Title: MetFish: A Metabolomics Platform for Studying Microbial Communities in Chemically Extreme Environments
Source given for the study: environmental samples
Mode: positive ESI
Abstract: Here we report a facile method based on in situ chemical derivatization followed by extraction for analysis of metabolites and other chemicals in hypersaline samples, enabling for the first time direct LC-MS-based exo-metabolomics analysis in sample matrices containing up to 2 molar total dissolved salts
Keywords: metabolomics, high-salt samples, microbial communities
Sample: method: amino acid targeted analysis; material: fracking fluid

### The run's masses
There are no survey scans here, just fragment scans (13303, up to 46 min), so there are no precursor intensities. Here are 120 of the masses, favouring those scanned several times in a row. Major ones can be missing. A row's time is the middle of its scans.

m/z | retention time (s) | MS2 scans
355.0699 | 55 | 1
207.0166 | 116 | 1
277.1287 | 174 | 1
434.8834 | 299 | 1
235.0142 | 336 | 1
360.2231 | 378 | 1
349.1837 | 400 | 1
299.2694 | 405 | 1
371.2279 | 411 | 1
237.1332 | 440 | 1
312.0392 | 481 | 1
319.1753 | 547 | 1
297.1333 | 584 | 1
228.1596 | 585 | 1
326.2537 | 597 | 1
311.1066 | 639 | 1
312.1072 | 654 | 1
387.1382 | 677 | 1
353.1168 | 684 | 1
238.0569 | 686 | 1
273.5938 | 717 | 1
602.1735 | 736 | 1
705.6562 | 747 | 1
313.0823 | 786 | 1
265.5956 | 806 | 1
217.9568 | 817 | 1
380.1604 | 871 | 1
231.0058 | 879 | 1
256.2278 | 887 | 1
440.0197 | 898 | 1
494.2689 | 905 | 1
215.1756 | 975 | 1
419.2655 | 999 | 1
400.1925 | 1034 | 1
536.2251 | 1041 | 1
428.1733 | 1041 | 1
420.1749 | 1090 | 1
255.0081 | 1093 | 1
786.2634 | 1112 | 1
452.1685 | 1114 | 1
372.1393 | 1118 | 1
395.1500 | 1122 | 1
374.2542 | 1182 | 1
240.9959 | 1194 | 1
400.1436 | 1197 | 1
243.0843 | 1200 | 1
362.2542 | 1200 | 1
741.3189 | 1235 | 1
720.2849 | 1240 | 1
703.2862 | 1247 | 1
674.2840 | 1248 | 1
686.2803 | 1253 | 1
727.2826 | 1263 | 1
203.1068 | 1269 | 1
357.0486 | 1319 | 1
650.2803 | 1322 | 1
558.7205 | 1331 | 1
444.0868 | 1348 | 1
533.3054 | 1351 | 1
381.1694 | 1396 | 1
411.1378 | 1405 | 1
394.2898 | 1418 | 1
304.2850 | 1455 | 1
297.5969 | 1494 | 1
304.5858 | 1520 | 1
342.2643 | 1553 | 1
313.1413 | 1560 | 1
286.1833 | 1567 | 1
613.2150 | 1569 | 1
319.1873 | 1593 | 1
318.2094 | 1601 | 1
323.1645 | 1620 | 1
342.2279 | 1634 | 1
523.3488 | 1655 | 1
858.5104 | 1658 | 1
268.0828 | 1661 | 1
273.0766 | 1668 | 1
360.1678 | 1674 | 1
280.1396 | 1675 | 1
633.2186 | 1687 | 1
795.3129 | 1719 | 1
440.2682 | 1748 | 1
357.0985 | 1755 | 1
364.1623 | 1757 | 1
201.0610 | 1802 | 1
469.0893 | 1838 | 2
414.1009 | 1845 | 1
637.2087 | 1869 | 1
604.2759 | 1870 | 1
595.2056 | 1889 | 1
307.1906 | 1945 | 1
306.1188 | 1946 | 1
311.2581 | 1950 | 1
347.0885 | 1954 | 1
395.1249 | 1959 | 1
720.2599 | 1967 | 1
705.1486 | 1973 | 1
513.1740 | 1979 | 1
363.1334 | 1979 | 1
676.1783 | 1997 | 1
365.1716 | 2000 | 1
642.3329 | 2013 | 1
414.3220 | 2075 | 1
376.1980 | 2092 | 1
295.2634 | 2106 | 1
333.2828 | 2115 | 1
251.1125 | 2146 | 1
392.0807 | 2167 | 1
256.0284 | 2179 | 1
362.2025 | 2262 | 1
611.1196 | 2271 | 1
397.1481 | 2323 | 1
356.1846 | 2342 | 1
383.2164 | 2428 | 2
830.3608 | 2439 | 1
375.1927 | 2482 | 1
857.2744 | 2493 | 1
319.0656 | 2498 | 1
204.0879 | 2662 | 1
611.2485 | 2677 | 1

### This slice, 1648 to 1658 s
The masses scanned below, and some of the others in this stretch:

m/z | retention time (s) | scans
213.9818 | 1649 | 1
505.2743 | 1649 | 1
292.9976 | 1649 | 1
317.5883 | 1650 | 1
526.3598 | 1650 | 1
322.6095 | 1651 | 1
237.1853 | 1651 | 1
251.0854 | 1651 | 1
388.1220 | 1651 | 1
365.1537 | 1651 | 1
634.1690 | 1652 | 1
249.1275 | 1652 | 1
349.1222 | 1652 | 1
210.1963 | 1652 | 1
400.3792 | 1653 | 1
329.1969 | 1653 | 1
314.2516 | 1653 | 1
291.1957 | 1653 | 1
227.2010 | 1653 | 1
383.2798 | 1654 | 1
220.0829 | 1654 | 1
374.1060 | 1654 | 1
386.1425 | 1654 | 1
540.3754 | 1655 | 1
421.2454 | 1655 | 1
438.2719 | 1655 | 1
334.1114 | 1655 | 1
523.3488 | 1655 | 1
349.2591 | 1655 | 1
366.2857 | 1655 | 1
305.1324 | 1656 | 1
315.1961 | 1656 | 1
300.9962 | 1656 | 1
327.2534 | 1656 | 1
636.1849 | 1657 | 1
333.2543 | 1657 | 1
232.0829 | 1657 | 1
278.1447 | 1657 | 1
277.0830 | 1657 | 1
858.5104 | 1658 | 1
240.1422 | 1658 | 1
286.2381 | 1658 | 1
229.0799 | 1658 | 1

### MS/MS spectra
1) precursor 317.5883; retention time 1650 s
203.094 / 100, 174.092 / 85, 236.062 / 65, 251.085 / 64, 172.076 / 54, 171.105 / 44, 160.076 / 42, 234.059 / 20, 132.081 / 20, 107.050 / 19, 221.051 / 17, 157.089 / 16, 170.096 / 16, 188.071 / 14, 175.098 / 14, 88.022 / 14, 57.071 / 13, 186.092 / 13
Fragments with one fitting formula: 107.050 C7H7O+, 57.071 C4H9+.

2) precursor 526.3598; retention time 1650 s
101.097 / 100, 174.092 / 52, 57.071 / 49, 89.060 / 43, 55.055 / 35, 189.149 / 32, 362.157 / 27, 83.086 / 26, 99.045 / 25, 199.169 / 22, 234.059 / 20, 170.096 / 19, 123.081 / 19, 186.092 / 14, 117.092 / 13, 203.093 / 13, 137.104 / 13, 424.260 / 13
Ion formula probably C25H52NO10+. Confidence 0.64.
Peaks:
- m/z 55.055 C4H7+
- m/z 57.071 C4H9+
- m/z 83.086 C6H11+
- m/z 89.060 C4H9O2+
- m/z 99.045 C5H7O2+
- m/z 101.097 C6H13O+
- m/z 117.092 C6H13O2+
- m/z 123.081 C8H11O+
- m/z 186.092 C12H12NO+
- m/z 189.149 C10H21O3+
- m/z 203.093 C9H15O5+

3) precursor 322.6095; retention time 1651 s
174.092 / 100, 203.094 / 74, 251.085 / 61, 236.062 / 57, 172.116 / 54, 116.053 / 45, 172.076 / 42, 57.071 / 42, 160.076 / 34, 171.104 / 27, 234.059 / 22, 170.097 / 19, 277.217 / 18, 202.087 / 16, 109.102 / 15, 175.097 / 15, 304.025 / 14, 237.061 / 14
Fragments with one fitting formula: 109.102 C8H13+, 57.071 C4H9+.

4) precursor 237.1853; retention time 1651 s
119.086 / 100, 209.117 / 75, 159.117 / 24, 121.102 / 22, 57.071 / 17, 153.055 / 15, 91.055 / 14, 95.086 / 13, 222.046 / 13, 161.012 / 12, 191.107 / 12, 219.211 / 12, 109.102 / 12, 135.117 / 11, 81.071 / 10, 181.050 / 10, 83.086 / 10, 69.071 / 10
The ion is C15H25O2+. Confidence 1.00.
Peaks:
- m/z 57.071 C4H9+
- m/z 69.071 C5H9+
- m/z 81.071 C6H9+
- m/z 83.086 C6H11+
- m/z 91.055 C7H7+
- m/z 95.086 C7H11+
- m/z 109.102 C8H13+
- m/z 119.086 C9H11+
- m/z 121.102 C9H13+
- m/z 135.117 C10H15+
- m/z 159.117 C12H15+

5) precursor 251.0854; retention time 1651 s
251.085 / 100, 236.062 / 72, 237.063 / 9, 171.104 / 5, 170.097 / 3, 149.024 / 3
[M+H]+ of C12H14N2O2S: Dansylamide, CN(C)c1cccc2c(S(N)(=O)=O)cccc12, or an isomer much like it. Confidence 0.99.
Structure candidates for C12H14N2O2S [M+H]+, most likely first:
- Dansylamide, CN(C)c1cccc2c(S(N)(=O)=O)cccc12 24%
- something else 76%
Peaks:
- m/z 236.062 C11H12N2O2S+•
- m/z 251.085 C12H15N2O2S+ precursor

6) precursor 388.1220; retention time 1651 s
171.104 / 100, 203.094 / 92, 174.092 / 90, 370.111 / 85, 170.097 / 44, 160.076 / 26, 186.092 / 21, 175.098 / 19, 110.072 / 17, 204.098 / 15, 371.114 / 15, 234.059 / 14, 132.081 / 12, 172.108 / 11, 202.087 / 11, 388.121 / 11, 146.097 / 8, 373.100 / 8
Ion formula probably C20H22NO5S+. Another ion of the same compound would help confirm this. Confidence 0.68.
Peaks:
- m/z 132.081 C9H10N+
- m/z 146.097 C10H12N+
- m/z 160.076 C10H10NO+
- m/z 186.092 C12H12NO+
- m/z 202.087 C12H12NO2+
- m/z 203.094 C12H13NO2+•
- m/z 234.059 C12H12NO2S+
- m/z 370.111 C20H20NO4S+ (loss of H2O)
- m/z 388.121 C20H22NO5S+ precursor

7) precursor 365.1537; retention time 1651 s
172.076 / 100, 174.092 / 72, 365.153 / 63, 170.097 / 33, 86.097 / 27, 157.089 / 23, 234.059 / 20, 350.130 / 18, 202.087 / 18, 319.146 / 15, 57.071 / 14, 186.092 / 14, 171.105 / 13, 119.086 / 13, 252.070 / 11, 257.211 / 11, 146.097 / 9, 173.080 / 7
C18H25N2O4S+; most likely C18H24N2O4S as [M+H]+. No structure assigned. Confidence 0.97.
Structure candidates for C18H24N2O4S [M+H]+, most likely first:
- CC(C)CC(NS(=O)(=O)c1cccc2c(N(C)C)cccc12)C(=O)O 5%
- CCC(C)C(NS(=O)(=O)c1cccc2c(N(C)C)cccc12)C(=O)O 5%
- something else 90%
Peaks:
- m/z 57.071 C4H9+
- m/z 86.097 C5H12N+
- m/z 119.086 C9H11+
- m/z 146.097 C10H12N+
- m/z 157.089 C11H11N+•
- m/z 172.076 C11H10NO+
- m/z 186.092 C12H12NO+
- m/z 202.087 C12H12NO2+
- m/z 234.059 C12H12NO2S+
- m/z 252.070 C12H14NO3S+
- m/z 350.130 C17H22N2O4S+•
- m/z 365.153 C18H25N2O4S+ precursor

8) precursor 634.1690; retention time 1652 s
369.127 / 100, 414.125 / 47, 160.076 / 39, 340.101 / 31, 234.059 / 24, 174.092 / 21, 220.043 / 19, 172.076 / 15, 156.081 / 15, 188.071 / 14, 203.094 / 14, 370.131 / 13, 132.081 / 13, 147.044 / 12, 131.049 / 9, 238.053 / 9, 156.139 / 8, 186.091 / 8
Level 4: C29H24FN7O9 | [M+H]+.
Peaks:
- m/z 131.049 C9H7O+
- m/z 132.081 C9H10N+
- m/z 147.044 C9H7O2+
- m/z 156.081 C11H10N+
- m/z 160.076 C10H10NO+
- m/z 172.076 C11H10NO+
- m/z 414.125 C27H16N3O2+

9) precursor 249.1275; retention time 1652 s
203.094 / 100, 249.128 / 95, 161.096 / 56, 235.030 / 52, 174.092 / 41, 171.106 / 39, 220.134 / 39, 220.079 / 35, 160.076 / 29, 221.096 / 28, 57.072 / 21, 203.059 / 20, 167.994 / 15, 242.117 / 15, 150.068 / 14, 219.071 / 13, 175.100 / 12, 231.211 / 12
Precursor loses C2H4 to 221.096.

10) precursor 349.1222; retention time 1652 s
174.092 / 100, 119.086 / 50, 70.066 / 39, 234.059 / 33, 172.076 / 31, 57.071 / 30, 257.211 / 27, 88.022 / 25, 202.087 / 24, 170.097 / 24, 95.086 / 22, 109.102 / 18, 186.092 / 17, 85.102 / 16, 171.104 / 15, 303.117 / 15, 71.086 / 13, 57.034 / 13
[M+H]+ of C17H20N2O4S; best candidate, uncertain: CN(C)c1cccc2c(S(=O)(=O)N3CCCC3C(=O)O)cccc12. Confidence 0.54. Likely class: Naphthalenes.
Structure candidates for C17H20N2O4S [M+H]+, most likely first:
- CN(C)c1cccc2c(S(=O)(=O)N3CCCC3C(=O)O)cccc12 54%
- something else 46%
Peaks:
- m/z 57.034 C3H5O+
- m/z 57.071 C4H9+
- m/z 70.066 C4H8N+
- m/z 71.086 C5H11+
- m/z 85.102 C6H13+
- m/z 88.022 C3H6NS+
- m/z 95.086 C7H11+
- m/z 109.102 C8H13+
- m/z 119.086 C9H11+
- m/z 172.076 C11H10NO+
- m/z 186.092 C12H12NO+
- m/z 202.087 C12H12NO2+
- m/z 234.059 C12H12NO2S+
- m/z 303.117 C16H19N2O2S+ (loss of CH2O2)

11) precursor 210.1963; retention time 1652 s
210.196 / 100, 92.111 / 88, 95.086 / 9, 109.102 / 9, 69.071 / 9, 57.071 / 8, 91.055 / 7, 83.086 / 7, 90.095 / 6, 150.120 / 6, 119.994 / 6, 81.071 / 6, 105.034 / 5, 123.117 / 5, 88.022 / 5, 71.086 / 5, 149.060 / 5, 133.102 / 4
Fragments with one fitting formula: 123.117 C9H15+, 109.102 C8H13+, 95.086 C7H11+, 83.086 C6H11+, 81.071 C6H9+, 71.086 C5H11+, 69.071 C5H9+, 57.071 C4H9+.

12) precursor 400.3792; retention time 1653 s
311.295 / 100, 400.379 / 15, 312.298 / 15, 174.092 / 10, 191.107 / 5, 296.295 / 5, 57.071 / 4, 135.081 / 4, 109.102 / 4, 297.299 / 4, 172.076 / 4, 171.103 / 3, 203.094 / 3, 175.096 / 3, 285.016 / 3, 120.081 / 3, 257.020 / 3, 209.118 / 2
Ion formula probably C24H50NO3+. The call may need more than this one scan. Confidence 0.52.
Peaks:
- m/z 57.071 C4H9+
- m/z 109.102 C8H13+
- m/z 135.081 C9H11O+
- m/z 296.295 C19H38NO+
- m/z 311.295 C20H39O2+ (loss of C4H11NO)
- m/z 400.379 C24H50NO3+ precursor

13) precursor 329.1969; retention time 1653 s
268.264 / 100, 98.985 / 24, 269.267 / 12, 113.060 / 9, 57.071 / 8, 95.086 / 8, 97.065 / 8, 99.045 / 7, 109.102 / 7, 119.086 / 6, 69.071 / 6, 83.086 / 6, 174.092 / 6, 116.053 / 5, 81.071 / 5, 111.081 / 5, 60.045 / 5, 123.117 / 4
Fragments with one fitting formula: 119.086 C9H11+, 113.060 C6H9O2+, 109.102 C8H13+, 99.045 C5H7O2+, 97.065 C6H9O+, 95.086 C7H11+, 83.086 C6H11+, 69.071 C5H9+, 57.071 C4H9+.

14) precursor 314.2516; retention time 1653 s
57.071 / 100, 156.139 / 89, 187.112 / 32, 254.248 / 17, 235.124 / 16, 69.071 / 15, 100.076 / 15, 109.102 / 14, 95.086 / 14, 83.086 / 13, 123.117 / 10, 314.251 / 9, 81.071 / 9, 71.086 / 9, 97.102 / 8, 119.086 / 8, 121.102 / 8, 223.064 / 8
Fragments with one fitting formula: 123.117 C9H15+, 109.102 C8H13+, 100.076 C5H10NO+, 97.102 C7H13+, 95.086 C7H11+, 83.086 C6H11+, 81.071 C6H9+, 71.086 C5H11+, 69.071 C5H9+, 57.071 C4H9+.

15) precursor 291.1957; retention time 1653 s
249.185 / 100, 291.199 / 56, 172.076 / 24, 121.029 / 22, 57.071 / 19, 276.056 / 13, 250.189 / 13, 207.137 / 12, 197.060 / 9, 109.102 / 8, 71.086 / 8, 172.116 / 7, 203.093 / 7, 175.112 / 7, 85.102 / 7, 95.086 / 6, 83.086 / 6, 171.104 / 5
Precursor loses C2H2O to 249.185. Fragments with one fitting formula: 109.102 C8H13+, 95.086 C7H11+, 85.102 C6H13+, 83.086 C6H11+, 71.086 C5H11+, 57.071 C4H9+. Ranked ion formulas (unconfirmed): C18H27O3+, score 0.43.

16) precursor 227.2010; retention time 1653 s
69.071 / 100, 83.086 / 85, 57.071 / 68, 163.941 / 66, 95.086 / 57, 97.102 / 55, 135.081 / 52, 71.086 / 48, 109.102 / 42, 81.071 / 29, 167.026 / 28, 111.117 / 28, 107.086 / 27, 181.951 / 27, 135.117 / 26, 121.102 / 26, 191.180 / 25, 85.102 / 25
The ion is C14H27O2+. Confidence 1.00.
Peaks:
- m/z 57.071 C4H9+
- m/z 69.071 C5H9+
- m/z 71.086 C5H11+
- m/z 81.071 C6H9+
- m/z 83.086 C6H11+
- m/z 85.102 C6H13+
- m/z 95.086 C7H11+
- m/z 97.102 C7H13+
- m/z 107.086 C8H11+
- m/z 109.102 C8H13+
- m/z 111.117 C8H15+
- m/z 121.102 C9H13+
- m/z 191.180 C14H23+ (loss of 2 H2O)

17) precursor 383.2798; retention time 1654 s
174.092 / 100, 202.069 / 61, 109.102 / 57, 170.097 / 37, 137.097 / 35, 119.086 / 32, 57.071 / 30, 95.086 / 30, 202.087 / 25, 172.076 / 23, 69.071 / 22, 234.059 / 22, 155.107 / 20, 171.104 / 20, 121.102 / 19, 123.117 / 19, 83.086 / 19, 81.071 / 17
Ion formula probably C22H39O5+. Confidence 0.59.
Peaks:
- m/z 57.071 C4H9+
- m/z 69.071 C5H9+
- m/z 81.071 C6H9+
- m/z 83.086 C6H11+
- m/z 95.086 C7H11+
- m/z 109.102 C8H13+
- m/z 119.086 C9H11+
- m/z 121.102 C9H13+
- m/z 123.117 C9H15+
- m/z 137.097 C9H13O+
- m/z 155.107 C9H15O2+

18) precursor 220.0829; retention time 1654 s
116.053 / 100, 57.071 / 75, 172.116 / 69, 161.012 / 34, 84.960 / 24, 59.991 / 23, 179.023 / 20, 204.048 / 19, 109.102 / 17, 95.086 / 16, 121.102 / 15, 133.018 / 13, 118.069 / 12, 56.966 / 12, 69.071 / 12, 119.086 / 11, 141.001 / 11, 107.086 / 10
Fragments with one fitting formula: 57.071 C4H9+. Ranked ion formulas (unconfirmed): C9H18NOS2+, score 0.36.

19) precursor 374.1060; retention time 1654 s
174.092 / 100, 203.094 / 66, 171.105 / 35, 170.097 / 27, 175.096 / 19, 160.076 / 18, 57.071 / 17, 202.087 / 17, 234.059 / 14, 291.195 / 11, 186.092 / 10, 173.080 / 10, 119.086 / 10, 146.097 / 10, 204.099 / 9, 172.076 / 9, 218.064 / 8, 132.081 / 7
Fragments with one fitting formula: 146.097 C10H12N+, 132.081 C9H10N+, 119.086 C9H11+, 57.071 C4H9+.

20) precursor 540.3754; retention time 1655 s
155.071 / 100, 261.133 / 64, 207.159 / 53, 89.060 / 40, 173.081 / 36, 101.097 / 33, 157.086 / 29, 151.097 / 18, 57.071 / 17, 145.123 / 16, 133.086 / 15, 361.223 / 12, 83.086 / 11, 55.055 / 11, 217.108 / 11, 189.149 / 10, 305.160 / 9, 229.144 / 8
[M+NH4]+ of C26H50O10; a weak lead is bis[2-[2-(2-butoxyethoxy)ethoxy]ethyl] hexanedioate, CCCCOCCOCCOCCOC(=O)CCCCC(=O)OCCOCCOCCOCCCC or something close to it. Confidence 0.52.
Structure candidates for C26H50O10 [M+NH4]+, most likely first:
- bis[2-[2-(2-butoxyethoxy)ethoxy]ethyl] hexanedioate, CCCCOCCOCCOCCOC(=O)CCCCC(=O)OCCOCCOCCOCCCC 29%
- something else 71%
Peaks:
- m/z 55.055 C4H7+
- m/z 57.071 C4H9+
- m/z 83.086 C6H11+
- m/z 89.060 C4H9O2+
- m/z 101.097 C6H13O+
- m/z 133.086 C6H13O3+
- m/z 145.123 C8H17O2+
- m/z 151.097 C6H15O4+
- m/z 155.071 C8H11O3+
- m/z 157.086 C8H13O3+
- m/z 173.081 C8H13O4+
- m/z 189.149 C10H21O3+
- m/z 207.159 C10H23O4+
- m/z 217.108 C10H17O5+
- m/z 229.144 C12H21O4+
- m/z 261.133 C12H21O6+

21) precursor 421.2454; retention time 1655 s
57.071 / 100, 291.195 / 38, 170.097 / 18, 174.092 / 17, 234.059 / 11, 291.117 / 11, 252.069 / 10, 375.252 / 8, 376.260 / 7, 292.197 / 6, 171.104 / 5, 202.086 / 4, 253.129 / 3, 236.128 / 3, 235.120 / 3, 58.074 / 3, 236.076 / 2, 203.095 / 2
C21H33N4O5+; most likely C21H32N4O5 as [M+H]+. No structure assigned. Confidence 0.82.
Structure candidates for C21H32N4O5 [M+H]+, most likely first:
- CC(C)(C)C(=O)Nc1cc(NC(=O)C(C)(C)C)c([N+](=O)[O-])cc1NC(=O)C(C)(C)C (in silico) 20%
- something else 80%
Peaks:
- m/z 57.071 C4H9+
- m/z 291.195 C16H25N3O2+•

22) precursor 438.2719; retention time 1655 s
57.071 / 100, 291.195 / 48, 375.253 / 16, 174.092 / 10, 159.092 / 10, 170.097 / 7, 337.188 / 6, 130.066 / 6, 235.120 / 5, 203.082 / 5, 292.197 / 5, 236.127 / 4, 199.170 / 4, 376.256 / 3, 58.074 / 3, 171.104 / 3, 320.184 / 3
Appears at about the same time as scan 21, and together they fit one molecule, C21H32N4O5, as [M+H]+ there and [M+NH4]+ here. That would make the ion C21H36N5O5+.
Structure candidates for C21H32N4O5 [M+NH4]+, most likely first:
- CC(C)(C)C(=O)Nc1cc(NC(=O)C(C)(C)C)c([N+](=O)[O-])cc1NC(=O)C(C)(C)C (in silico) 13%
- something else 87%
Peaks:
- m/z 57.071 C4H9+
- m/z 130.066 C9H8N+
- m/z 159.092 C10H11N2+
- m/z 199.170 C12H23O2+
- m/z 203.082 C11H11N2O2+
- m/z 235.120 C11H15N4O2+
- m/z 291.195 C16H25N3O2+•
- m/z 337.188 C16H25N4O4+

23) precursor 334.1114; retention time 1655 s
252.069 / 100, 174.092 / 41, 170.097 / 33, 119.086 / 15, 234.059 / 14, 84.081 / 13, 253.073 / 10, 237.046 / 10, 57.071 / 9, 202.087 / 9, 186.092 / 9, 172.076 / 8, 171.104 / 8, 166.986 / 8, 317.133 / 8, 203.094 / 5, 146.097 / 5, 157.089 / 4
Reads as calcium adduct ion (CaC11H24N3O4S+). Confidence 0.54.

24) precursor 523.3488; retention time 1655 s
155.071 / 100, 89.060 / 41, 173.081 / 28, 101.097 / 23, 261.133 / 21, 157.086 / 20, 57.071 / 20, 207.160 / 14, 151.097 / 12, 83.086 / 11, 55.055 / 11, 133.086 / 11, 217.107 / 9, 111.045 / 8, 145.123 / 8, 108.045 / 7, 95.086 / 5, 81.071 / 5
Elutes with scan 20, and together they fit one molecule, C26H50O10, as [M+NH4]+ there and [M+H]+ here. [M+H]+ of C26H50O10; a weak lead is bis[2-[2-(2-butoxyethoxy)ethoxy]ethyl] hexanedioate, CCCCOCCOCCOCCOC(=O)CCCCC(=O)OCCOCCOCCOCCCC or something close to it. Confidence 0.53.
Structure candidates for C26H50O10 [M+H]+, most likely first:
- bis[2-[2-(2-butoxyethoxy)ethoxy]ethyl] hexanedioate, CCCCOCCOCCOCCOC(=O)CCCCC(=O)OCCOCCOCCOCCCC 44%
- something else 56%
Peaks:
- m/z 55.055 C4H7+
- m/z 57.071 C4H9+
- m/z 81.071 C6H9+
- m/z 83.086 C6H11+
- m/z 89.060 C4H9O2+
- m/z 95.086 C7H11+
- m/z 101.097 C6H13O+
- m/z 111.045 C6H7O2+
- m/z 133.086 C6H13O3+
- m/z 145.123 C8H17O2+
- m/z 151.097 C6H15O4+
- m/z 155.071 C8H11O3+
- m/z 157.086 C8H13O3+
- m/z 173.081 C8H13O4+
- m/z 207.160 C10H23O4+
- m/z 217.107 C10H17O5+

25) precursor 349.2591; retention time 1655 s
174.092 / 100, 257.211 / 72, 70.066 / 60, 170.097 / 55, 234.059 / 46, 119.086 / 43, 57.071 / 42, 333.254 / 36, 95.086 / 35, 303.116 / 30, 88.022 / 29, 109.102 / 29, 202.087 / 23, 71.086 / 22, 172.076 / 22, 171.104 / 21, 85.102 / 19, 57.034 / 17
Fragments with one fitting formula: 119.086 C9H11+, 109.102 C8H13+, 95.086 C7H11+, 85.102 C6H13+, 71.086 C5H11+, 70.066 C4H8N+, 57.071 C4H9+, 57.034 C3H5O+. Often a marker: 70.066 (proline immonium); isomers are possible.

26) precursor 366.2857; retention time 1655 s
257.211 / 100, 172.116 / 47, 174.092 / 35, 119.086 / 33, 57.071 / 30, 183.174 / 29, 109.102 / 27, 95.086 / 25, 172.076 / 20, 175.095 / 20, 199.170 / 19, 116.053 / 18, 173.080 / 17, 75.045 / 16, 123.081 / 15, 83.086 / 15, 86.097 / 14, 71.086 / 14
[M+NH4]+ of C18H36O6; a weak lead is [3-(2,3-dihydroxypropoxy)-2-hydroxypropyl] dodecanoate, CCCCCCCCCCCC(=O)OCC(O)COCC(O)CO or something close to it. Confidence 0.51.
Peaks:
- m/z 57.071 C4H9+
- m/z 71.086 C5H11+
- m/z 75.045 C3H7O2+
- m/z 83.086 C6H11+
- m/z 95.086 C7H11+
- m/z 109.102 C8H13+
- m/z 119.086 C9H11+
- m/z 123.081 C8H11O+
- m/z 199.170 C12H23O2+
- m/z 257.211 C15H29O3+

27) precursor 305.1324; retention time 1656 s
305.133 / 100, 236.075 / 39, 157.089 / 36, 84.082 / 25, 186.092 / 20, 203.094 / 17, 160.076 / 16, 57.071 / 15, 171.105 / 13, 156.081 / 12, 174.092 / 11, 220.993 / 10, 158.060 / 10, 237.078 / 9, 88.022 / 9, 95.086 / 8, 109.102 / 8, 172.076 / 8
C16H21N2O2S+; most likely C16H20N2O2S as [M+H]+. No structure assigned. Confidence 0.97.
Peaks:
- m/z 57.071 C4H9+
- m/z 84.082 C5H10N+
- m/z 88.022 C3H6NS+
- m/z 95.086 C7H11+
- m/z 109.102 C8H13+
- m/z 156.081 C11H10N+
- m/z 157.089 C11H11N+•
- m/z 158.060 C10H8NO+
- m/z 160.076 C10H10NO+
- m/z 172.076 C11H10NO+
- m/z 186.092 C12H12NO+
- m/z 203.094 C12H13NO2+•
- m/z 236.075 C12H14NO2S+ (loss of C4H7N)
- m/z 305.133 C16H21N2O2S+ precursor

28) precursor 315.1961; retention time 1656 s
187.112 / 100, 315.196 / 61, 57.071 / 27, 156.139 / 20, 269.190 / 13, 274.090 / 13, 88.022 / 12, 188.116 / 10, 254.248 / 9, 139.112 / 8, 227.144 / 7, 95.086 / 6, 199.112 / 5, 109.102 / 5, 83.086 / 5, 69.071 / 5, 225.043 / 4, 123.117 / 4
[M+H]+ of C20H26O3; a weak lead is CC(C)c1ccc2c(c1)C(=O)CC1C(C)(C(=O)O)CCCC21C or something close to it. Confidence 0.64.
Structure candidates for C20H26O3 [M+H]+, most likely first:
- CC(C)c1ccc2c(c1)C(=O)CC1C(C)(C(=O)O)CCCC21C 43%
- something else 57%
Peaks:
- m/z 57.071 C4H9+
- m/z 69.071 C5H9+
- m/z 83.086 C6H11+
- m/z 95.086 C7H11+
- m/z 109.102 C8H13+
- m/z 123.117 C9H15+
- m/z 139.112 C9H15O+
- m/z 187.112 C13H15O+
- m/z 199.112 C14H15O+
- m/z 227.144 C16H19O+ (loss of C4H8O2)
- m/z 269.190 C19H25O+ (loss of CH2O2)
- m/z 315.196 C20H27O3+ precursor

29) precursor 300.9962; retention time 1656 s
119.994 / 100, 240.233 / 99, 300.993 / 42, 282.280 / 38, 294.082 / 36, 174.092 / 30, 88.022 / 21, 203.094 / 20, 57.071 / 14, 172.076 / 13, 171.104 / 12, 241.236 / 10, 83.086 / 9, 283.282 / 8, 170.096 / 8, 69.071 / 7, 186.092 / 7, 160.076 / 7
Fragments with one fitting formula: 83.086 C6H11+, 69.071 C5H9+, 57.071 C4H9+.

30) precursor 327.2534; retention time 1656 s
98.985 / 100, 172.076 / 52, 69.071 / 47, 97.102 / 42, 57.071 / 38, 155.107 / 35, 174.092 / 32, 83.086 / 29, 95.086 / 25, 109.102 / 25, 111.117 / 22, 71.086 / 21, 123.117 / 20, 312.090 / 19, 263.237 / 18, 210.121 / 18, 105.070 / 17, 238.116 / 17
C19H35O4+; most likely C19H34O4 as [M+H]+. No structure assigned. Confidence 0.84.
Peaks:
- m/z 57.071 C4H9+
- m/z 69.071 C5H9+
- m/z 71.086 C5H11+
- m/z 83.086 C6H11+
- m/z 95.086 C7H11+
- m/z 97.102 C7H13+
- m/z 105.070 C8H9+
- m/z 109.102 C8H13+
- m/z 111.117 C8H15+
- m/z 123.117 C9H15+
- m/z 155.107 C9H15O2+
- m/z 263.237 C18H31O+ (loss of CH2O2 + H2O)

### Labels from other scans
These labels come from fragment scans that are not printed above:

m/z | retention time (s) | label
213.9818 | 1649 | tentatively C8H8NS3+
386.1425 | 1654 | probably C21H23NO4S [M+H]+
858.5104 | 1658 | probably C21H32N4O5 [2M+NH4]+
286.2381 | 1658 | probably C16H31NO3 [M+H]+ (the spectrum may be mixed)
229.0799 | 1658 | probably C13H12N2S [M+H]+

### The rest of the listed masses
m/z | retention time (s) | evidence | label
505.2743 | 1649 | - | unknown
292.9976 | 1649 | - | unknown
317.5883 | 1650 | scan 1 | unknown
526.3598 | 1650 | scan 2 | tentatively C25H52NO10+
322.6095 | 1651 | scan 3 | unknown
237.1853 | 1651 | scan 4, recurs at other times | C15H25O2+ (perhaps background, or a peak's tail)
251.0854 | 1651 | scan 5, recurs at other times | Dansylamide or an isomer, C12H14N2O2S [M+H]+ (perhaps background, or a peak's tail)
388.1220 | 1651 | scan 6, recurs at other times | tentatively C20H22NO5S+ (perhaps background, or a peak's tail)
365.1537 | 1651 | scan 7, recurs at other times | probably C18H24N2O4S [M+H]+ (perhaps background, or a peak's tail)
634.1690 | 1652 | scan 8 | probably C29H24FN7O9 [M+H]+
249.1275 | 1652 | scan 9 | unknown
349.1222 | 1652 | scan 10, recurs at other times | tentatively CN(C)c1cccc2c(S(=O)(=O)N3CCCC3C(=O)O)cccc12, C17H20N2O4S [M+H]+ (perhaps background, or a peak's tail)
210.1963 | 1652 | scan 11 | unknown
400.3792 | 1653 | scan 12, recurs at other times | tentatively C24H50NO3+ (perhaps background, or a peak's tail)
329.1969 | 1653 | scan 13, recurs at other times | unknown (perhaps background, or a peak's tail)
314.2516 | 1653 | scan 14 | unknown
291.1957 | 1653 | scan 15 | unknown
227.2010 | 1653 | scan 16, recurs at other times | C14H27O2+ (perhaps background, or a peak's tail)
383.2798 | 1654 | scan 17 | tentatively C22H39O5+
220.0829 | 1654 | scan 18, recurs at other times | unknown (perhaps background, or a peak's tail)
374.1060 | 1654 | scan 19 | unknown
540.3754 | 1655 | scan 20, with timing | probably [M+NH4]+ of the molecule that gives 523.3488 (C26H50O10), usually a lab contaminant
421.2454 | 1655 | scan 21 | probably C21H32N4O5 [M+H]+
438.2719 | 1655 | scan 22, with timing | probably [M+NH4]+ of the molecule that gives 421.2454 (C21H32N4O5)
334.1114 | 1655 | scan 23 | probably a calcium adduct ion
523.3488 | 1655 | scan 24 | tentatively bis[2-[2-(2-butoxyethoxy)ethoxy]ethyl] hexanedioate or an isomer, C26H50O10 [M+H]+, usually a lab contaminant
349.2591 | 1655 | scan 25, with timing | probably [M+H]+ of the molecule that gives 366.2857 (C18H36O6)
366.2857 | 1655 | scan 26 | tentatively [3-(2,3-dihydroxypropoxy)-2-hydroxypropyl] dodecanoate or an isomer, C18H36O6 [M+NH4]+
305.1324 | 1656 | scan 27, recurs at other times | probably C16H20N2O2S [M+H]+ (perhaps background, or a peak's tail)
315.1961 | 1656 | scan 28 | tentatively CC(C)c1ccc2c(c1)C(=O)CC1C(C)(C(=O)O)CCCC21C or an isomer, C20H26O3 [M+H]+
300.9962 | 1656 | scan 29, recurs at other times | unknown (perhaps background, or a peak's tail)
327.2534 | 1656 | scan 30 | probably C19H34O4 [M+H]+
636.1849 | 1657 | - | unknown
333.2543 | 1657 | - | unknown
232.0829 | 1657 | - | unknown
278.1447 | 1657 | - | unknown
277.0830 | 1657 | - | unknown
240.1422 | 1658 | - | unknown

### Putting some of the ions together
- At 1655 s, 2 masses probably come from one molecule, C21H32N4O5: 421.2454 [M+H]+ and 438.2719 [M+NH4]+.
- At 1655 s, 2 masses probably come from one molecule, tentatively bis[2-[2-(2-butoxyethoxy)ethoxy]ethyl] hexanedioate or an isomer (C26H50O10), usually a lab contaminant: 523.3488 [M+H]+ and 540.3754 [M+NH4]+.
- At 1655 s, 2 masses probably come from one molecule, tentatively [3-(2,3-dihydroxypropoxy)-2-hydroxypropyl] dodecanoate or an isomer (C18H36O6): 366.2857 [M+NH4]+ and 349.2591 [M+H]+.